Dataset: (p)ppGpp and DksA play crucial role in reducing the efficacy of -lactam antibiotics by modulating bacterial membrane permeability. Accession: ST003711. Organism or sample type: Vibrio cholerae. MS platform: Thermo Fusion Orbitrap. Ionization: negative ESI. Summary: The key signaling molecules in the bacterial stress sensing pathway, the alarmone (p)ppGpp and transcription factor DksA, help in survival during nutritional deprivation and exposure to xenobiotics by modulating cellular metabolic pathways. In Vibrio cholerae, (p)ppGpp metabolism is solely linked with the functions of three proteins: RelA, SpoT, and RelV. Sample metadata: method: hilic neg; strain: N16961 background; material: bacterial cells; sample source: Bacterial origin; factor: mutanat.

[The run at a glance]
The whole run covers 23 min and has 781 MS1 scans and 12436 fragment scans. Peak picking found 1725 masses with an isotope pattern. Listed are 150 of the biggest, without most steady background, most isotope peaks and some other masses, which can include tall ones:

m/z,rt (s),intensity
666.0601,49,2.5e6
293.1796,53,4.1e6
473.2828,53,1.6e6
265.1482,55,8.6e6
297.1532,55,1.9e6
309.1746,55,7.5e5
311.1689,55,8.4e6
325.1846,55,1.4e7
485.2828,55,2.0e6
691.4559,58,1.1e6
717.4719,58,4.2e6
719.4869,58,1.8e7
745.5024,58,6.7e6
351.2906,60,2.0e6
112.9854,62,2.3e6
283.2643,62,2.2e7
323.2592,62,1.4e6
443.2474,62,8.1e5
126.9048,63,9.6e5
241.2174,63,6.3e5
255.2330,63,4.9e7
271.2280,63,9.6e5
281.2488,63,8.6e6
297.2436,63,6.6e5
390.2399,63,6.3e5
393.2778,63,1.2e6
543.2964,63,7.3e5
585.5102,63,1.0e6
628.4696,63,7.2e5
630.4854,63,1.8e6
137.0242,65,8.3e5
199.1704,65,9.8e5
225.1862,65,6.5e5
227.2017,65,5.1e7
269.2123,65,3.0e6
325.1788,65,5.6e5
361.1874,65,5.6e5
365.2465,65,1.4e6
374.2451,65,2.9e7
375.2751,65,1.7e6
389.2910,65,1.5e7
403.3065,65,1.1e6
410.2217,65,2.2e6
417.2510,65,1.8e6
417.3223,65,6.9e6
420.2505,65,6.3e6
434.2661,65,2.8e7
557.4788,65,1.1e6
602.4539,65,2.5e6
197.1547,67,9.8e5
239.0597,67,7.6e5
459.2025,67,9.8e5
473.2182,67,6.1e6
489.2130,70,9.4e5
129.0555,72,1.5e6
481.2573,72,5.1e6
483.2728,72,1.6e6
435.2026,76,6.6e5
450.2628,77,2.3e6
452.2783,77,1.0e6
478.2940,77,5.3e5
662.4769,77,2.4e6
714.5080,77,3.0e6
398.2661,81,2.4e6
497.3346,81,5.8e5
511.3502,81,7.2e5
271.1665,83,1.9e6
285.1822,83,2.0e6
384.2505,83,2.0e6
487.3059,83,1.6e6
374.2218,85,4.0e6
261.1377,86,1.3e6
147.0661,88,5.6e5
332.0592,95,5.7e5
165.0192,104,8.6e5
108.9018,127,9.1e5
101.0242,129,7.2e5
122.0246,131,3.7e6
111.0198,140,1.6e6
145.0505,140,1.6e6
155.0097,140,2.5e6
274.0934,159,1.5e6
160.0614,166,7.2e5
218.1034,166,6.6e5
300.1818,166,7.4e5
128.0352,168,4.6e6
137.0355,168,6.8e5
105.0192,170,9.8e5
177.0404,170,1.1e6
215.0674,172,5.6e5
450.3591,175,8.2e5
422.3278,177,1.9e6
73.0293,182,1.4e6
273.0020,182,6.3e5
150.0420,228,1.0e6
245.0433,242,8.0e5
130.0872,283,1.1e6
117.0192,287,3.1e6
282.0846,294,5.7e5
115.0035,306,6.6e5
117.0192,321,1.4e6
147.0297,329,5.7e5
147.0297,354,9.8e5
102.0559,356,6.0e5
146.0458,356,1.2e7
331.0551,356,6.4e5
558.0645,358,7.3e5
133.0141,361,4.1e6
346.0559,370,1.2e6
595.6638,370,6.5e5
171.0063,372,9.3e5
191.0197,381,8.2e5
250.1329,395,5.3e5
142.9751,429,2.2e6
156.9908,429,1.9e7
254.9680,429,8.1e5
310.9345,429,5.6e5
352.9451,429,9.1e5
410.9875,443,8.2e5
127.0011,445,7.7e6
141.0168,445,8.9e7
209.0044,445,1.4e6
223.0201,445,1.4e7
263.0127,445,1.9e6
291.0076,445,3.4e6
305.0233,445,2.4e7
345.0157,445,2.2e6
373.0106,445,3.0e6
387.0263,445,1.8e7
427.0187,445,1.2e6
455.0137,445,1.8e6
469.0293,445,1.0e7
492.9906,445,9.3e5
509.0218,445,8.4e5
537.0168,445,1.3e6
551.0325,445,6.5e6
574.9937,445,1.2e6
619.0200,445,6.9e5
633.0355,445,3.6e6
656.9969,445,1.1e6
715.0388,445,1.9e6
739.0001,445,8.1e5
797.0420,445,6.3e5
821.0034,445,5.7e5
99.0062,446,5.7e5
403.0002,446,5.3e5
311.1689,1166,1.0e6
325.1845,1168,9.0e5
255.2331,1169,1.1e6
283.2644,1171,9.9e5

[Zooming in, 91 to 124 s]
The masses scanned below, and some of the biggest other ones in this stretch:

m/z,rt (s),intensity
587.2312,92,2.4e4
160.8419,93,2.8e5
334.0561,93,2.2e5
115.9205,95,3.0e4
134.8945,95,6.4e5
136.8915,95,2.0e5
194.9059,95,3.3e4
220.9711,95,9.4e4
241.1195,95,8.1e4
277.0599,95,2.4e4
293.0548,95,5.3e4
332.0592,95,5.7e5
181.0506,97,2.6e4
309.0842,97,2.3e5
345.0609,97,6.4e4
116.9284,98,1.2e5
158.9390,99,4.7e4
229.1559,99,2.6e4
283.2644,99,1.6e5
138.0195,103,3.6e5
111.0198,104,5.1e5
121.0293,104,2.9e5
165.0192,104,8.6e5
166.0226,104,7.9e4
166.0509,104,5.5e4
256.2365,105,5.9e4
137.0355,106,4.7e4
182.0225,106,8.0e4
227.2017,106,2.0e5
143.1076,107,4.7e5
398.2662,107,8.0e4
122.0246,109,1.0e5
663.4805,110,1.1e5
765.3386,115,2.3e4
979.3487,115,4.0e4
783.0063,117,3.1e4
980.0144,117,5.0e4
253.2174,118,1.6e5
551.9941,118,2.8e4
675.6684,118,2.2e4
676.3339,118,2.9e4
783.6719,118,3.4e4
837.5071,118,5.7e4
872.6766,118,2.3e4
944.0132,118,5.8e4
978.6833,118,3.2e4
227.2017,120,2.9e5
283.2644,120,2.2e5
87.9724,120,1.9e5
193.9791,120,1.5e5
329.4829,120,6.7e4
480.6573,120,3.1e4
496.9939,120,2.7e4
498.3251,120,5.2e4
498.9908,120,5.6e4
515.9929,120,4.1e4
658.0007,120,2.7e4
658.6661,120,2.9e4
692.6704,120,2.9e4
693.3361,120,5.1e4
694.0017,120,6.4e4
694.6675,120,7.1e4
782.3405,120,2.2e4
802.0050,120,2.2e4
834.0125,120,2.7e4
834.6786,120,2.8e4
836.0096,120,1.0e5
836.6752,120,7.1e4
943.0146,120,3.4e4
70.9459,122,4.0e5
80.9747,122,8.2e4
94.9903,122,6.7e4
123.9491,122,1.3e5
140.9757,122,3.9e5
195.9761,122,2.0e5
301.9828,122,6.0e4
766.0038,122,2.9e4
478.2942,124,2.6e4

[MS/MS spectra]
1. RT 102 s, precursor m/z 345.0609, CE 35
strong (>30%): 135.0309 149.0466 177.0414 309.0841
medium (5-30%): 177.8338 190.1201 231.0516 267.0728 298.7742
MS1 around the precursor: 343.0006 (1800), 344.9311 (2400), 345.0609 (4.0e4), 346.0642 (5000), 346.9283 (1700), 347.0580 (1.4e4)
Ion C12H14ClN4O6-, likely [M+Cl]- of C12H14N4O6; structure open.
Ranked candidates for C12H14N4O6 [M+Cl]-:
CC(=O)OCC1OC(n2cnc3c(=O)[nH]cnc32)C(O)C1O: 0.10
something else: 0.90

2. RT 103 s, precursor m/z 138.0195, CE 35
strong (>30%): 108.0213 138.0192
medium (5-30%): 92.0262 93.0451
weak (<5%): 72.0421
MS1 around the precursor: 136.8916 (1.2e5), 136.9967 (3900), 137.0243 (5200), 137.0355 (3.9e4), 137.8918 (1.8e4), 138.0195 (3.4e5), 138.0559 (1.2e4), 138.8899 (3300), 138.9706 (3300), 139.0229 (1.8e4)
Tentatively 4-Nitrophenol, O=[N+]([O-])c1ccc(O)cc1 (C6H5NO3, [M-H]-).

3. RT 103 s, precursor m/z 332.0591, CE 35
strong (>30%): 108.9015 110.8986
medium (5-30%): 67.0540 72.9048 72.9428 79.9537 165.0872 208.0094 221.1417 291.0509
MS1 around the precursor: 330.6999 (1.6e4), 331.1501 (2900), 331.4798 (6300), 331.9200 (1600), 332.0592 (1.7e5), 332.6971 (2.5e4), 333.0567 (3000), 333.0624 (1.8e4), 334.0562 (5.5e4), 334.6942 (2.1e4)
Reads as inorganic or metal-containing ion.

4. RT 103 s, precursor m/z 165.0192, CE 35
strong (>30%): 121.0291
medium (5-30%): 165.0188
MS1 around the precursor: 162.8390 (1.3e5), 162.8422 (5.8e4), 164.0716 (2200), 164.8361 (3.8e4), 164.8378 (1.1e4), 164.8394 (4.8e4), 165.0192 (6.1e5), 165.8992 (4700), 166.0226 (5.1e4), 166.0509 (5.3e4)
Ion C8H5O4-, likely [M-H]- of C8H6O4; structure open.

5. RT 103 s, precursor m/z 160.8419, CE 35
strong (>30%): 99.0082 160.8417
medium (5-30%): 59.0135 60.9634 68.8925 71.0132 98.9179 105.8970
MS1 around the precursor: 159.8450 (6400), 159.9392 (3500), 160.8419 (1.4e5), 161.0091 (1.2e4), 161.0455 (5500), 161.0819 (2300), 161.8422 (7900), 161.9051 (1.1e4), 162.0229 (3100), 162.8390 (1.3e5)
No annotation.

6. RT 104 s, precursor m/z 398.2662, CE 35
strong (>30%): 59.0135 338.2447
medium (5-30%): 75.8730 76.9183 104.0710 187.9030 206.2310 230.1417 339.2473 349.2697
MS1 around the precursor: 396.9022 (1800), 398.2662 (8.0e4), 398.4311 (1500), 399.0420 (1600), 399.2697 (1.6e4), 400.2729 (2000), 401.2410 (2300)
Best ion formula, uncertain: C20H36N3O5-.

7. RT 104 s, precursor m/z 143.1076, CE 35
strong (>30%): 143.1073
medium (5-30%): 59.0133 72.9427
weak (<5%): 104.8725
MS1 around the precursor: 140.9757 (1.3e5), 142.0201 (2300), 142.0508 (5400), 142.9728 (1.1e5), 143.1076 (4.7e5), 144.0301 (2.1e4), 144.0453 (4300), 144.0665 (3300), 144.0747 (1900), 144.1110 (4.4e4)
Ion C8H15O2-, likely [M-H]- of C8H16O2; structure open.
Ranked candidates for C8H16O2 [M-H]-:
Hexyl acetate, CCCCCCOC(C)=O: 0.25
something else: 0.75

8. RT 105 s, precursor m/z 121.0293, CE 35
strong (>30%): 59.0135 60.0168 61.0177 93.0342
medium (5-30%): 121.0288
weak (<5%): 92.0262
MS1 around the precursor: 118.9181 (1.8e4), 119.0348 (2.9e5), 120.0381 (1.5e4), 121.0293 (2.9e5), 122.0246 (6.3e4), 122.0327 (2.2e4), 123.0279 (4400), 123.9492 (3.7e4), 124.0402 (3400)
Appears at about the same time as scan 4, which has this ion among its fragments, so it may be a piece broken off in the ion source. Going by this scan only: Ion C7H5O2-, likely [M-H]- of C7H6O2; structure open.

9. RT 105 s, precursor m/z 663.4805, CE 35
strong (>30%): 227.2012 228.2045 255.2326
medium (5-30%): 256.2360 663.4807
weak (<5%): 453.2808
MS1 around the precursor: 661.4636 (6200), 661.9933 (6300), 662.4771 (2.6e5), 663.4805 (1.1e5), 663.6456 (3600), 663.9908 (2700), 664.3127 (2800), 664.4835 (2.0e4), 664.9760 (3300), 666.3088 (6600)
Lipid PE 30:0 (C35H70NO8P, [M-H]-); chains and positions are not fixed. The selected precursor is its M+1 isotope peak.

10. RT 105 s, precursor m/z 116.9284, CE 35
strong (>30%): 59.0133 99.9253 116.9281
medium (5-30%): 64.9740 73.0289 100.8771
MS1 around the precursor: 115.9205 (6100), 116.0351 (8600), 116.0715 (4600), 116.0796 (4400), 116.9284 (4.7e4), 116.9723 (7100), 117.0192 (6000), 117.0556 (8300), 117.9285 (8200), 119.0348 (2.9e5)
Unassigned.

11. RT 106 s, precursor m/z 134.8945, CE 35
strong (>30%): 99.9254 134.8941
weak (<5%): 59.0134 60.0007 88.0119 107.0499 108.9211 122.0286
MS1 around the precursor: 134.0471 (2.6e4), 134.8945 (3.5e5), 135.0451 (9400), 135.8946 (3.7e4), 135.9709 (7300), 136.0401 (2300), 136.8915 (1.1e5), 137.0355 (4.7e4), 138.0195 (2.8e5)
No annotation.

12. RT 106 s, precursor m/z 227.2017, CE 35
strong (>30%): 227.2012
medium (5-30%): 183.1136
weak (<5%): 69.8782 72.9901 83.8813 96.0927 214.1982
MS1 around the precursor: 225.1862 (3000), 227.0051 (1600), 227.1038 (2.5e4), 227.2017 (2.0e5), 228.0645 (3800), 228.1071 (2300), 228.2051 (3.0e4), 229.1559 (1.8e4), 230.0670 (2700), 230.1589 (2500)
Best ion formula, uncertain: C14H27O2-. May be an in-source fragment.

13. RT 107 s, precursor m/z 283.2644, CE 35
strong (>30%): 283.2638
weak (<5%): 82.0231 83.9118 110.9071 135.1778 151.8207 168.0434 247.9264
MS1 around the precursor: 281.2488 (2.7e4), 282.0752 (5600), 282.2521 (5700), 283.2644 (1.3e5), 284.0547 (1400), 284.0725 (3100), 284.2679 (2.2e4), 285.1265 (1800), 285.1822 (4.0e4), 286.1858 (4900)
Best ion formula, uncertain: C18H35O2-.

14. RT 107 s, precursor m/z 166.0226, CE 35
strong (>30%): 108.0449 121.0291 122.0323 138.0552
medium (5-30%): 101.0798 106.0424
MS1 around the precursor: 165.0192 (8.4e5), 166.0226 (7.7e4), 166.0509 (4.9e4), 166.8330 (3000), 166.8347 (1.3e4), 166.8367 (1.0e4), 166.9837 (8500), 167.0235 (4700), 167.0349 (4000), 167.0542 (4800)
The ion is C8H5O4-. The selected precursor is its M+1 isotope peak.

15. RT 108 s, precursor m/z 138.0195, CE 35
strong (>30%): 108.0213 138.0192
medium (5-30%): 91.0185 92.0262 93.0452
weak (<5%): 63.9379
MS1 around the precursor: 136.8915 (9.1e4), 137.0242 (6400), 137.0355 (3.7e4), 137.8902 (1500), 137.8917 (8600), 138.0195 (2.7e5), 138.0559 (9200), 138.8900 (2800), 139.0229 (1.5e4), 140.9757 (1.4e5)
Tentatively 4-Nitrophenol, O=[N+]([O-])c1ccc(O)cc1 (C6H5NO3, [M-H]-).

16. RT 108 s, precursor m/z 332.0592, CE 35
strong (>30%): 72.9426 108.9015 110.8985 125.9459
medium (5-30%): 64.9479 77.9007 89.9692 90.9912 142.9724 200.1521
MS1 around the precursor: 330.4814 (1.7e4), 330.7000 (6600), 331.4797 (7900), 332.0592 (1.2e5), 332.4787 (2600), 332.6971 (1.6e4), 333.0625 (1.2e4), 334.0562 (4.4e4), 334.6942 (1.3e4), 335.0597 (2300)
Reads as inorganic or metal-containing ion.

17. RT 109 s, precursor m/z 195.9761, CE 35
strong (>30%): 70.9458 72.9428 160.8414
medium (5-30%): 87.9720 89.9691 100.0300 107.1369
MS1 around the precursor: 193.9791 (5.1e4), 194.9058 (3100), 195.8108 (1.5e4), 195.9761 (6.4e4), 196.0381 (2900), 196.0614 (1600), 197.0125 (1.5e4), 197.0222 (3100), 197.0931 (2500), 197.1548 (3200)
Reads as inorganic or metal-containing ion.

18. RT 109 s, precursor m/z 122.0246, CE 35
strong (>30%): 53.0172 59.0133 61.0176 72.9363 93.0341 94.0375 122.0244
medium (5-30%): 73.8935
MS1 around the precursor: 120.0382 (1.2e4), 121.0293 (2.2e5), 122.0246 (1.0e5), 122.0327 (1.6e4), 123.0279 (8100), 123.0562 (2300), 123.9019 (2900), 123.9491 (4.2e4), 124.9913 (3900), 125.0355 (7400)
Best ion formula, uncertain: C6H4NO2-. A better scan would help confirm this.

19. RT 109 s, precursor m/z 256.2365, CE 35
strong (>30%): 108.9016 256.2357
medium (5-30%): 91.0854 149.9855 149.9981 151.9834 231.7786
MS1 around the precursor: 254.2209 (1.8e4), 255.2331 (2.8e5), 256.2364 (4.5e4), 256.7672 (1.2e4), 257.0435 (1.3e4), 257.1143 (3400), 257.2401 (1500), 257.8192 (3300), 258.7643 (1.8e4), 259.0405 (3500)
Best ion formula, uncertain: C16H31O2-. The selected precursor is its M+1 isotope peak.

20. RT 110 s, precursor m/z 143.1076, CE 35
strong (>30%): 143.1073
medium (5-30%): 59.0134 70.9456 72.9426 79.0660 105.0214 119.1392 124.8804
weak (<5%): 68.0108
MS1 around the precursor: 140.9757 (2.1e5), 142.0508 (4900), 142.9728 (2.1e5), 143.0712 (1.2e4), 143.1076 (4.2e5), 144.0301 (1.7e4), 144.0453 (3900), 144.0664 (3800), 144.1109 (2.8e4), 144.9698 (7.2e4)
Best ion formula, uncertain: C8H15O2-.

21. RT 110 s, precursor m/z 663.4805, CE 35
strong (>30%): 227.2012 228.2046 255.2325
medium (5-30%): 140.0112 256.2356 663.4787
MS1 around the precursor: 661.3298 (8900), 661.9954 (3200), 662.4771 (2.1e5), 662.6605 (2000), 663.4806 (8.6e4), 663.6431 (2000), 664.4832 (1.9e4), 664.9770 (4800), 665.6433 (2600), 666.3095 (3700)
Lipid PE 30:0 (C35H70NO8P, [M-H]-); chains and positions are not fixed. The selected precursor is its M+1 isotope peak.

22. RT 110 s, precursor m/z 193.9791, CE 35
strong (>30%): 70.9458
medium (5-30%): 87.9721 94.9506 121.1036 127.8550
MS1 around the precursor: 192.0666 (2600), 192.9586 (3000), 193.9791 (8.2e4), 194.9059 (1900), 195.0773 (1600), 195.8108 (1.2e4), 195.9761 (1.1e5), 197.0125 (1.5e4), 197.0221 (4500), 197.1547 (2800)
Reads as inorganic or metal-containing ion.

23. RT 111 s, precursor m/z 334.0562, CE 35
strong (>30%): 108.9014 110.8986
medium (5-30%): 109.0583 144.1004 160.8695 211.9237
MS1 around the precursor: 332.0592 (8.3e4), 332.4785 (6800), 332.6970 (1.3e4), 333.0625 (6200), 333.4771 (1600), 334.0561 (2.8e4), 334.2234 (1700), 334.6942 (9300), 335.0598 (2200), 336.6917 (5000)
Reads as inorganic or metal-containing ion.

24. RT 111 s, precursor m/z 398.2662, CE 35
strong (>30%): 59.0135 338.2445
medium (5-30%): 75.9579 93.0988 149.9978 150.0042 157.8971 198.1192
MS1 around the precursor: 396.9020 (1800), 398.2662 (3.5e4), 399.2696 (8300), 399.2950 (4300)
Best ion formula, uncertain: C20H36N3O5-. A better scan would help confirm this.

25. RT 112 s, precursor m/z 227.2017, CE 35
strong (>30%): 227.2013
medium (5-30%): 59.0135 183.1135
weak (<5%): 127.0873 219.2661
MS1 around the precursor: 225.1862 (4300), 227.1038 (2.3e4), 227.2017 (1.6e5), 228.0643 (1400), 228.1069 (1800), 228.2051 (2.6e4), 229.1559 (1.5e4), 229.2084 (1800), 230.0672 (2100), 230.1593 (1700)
Best ion formula, uncertain: C14H27O2-. May be an in-source fragment.

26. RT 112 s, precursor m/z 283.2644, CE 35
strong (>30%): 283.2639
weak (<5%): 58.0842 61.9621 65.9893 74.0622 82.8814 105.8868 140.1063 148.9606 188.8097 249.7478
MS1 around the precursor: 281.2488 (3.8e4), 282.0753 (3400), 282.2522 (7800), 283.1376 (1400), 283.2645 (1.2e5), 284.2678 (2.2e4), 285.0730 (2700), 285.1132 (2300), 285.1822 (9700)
Best ion formula, uncertain: C18H35O2-.

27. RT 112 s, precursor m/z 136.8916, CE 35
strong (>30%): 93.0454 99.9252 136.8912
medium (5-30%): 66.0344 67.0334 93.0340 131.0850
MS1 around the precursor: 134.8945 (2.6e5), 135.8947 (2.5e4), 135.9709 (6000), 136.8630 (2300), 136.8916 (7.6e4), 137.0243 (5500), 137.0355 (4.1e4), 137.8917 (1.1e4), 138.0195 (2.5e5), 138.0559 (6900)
Not annotated.

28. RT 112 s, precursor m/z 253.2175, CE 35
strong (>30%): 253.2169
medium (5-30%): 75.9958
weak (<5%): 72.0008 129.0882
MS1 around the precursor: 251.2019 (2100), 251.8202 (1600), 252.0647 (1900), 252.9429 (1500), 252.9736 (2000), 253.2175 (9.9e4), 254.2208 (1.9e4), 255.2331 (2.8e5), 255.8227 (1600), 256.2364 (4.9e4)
Best ion formula, uncertain: C16H29O2-. A better scan would help confirm this.

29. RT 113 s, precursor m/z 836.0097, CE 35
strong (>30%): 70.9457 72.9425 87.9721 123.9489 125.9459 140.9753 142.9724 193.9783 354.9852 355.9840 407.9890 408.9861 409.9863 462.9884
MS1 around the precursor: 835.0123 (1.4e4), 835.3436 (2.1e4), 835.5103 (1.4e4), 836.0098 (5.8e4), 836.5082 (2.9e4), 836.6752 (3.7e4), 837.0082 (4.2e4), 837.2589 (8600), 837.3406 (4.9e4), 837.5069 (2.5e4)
Reads as multiply charged ion. Another ion of the same compound would help confirm this. The spectrum may be mixed.

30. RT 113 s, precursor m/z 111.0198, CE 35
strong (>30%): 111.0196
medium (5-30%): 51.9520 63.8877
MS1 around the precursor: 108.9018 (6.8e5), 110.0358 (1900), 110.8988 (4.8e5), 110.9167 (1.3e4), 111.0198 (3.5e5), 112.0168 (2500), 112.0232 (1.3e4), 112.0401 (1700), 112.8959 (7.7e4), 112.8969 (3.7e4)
The ion is C4H3N2O2-. A better scan would help confirm this. The spectrum may be mixed.

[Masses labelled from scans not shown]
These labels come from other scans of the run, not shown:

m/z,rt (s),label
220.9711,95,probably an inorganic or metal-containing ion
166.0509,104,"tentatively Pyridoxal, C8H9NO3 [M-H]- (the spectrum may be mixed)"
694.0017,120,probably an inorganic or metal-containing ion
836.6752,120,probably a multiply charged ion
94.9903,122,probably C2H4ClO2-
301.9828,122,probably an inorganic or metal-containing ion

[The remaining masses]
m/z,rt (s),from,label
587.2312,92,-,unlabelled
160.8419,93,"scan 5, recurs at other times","unlabelled (perhaps background, or a peak's tail)"
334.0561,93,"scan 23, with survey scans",probably an isotope peak of 332.0592
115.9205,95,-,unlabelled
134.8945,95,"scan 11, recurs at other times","unlabelled (perhaps background, or a peak's tail)"
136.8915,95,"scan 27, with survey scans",probably an isotope peak of 134.8945
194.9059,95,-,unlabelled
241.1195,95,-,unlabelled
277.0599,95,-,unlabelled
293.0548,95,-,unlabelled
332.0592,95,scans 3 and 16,probably an inorganic or metal-containing ion
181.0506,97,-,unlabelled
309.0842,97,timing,probably [M-H]- of the molecule that gives 345.0609 (C12H14N4O6)
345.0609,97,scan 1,probably C12H14N4O6 [M+Cl]-
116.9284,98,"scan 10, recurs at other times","unlabelled (perhaps background, or a peak's tail)"
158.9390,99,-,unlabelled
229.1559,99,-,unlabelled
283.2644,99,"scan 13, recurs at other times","tentatively C18H35O2- (perhaps background, or a peak's tail)"
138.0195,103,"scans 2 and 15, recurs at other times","tentatively 4-Nitrophenol, C6H5NO3 [M-H]-, usually a lab contaminant (perhaps background, or a peak's tail)"
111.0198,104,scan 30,probably C4H3N2O2- (the spectrum may be mixed)
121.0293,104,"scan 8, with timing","C7H5O2-, probably an in-source fragment of the molecule that gives 165.0192 (C8H6O4)"
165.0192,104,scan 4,probably C8H6O4 [M-H]-
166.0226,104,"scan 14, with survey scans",probably an isotope peak of 165.0192
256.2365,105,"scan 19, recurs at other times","perhaps an isotope peak of C16H31O2- (perhaps background, or a peak's tail)"
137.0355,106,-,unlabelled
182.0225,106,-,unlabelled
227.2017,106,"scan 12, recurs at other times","tentatively C14H27O2- (perhaps background, or a peak's tail)"
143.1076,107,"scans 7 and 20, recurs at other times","probably C8H16O2 [M-H]- (perhaps background, or a peak's tail)"
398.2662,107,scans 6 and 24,tentatively C20H36N3O5-
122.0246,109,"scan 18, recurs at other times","tentatively C6H4NO2- (perhaps background, or a peak's tail)"
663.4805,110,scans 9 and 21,perhaps an isotope peak of C35H69NO8P-
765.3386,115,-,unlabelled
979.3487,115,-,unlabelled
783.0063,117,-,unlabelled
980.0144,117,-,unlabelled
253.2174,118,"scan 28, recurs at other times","tentatively C16H29O2- (perhaps background, or a peak's tail)"
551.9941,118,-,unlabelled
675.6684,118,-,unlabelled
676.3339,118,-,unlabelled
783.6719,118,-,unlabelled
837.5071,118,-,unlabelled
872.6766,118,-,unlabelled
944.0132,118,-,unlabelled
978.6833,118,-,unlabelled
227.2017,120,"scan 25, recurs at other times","tentatively C14H27O2- (perhaps background, or a peak's tail)"
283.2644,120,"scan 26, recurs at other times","tentatively C18H35O2- (perhaps background, or a peak's tail)"
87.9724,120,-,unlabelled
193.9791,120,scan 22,probably an inorganic or metal-containing ion
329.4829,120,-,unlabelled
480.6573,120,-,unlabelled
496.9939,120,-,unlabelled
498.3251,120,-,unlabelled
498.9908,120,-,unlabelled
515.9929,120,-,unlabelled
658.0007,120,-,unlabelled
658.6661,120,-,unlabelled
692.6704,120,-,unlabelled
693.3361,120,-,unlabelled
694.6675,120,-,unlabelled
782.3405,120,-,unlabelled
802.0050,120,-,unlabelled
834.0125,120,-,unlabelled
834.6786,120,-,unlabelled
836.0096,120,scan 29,probably a multiply charged ion
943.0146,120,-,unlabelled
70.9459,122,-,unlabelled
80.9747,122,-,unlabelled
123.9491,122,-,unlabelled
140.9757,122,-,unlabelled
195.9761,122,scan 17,probably an inorganic or metal-containing ion
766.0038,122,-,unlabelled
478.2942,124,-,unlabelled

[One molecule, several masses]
- At 97 s, 2 masses probably come from one molecule, C12H14N4O6: 345.0609 [M+Cl]- and 309.0842 [M-H]-.
- At 104 s, 2 masses probably come from one molecule, C8H6O4: 165.0192 [M-H]- and 121.0293 fragment.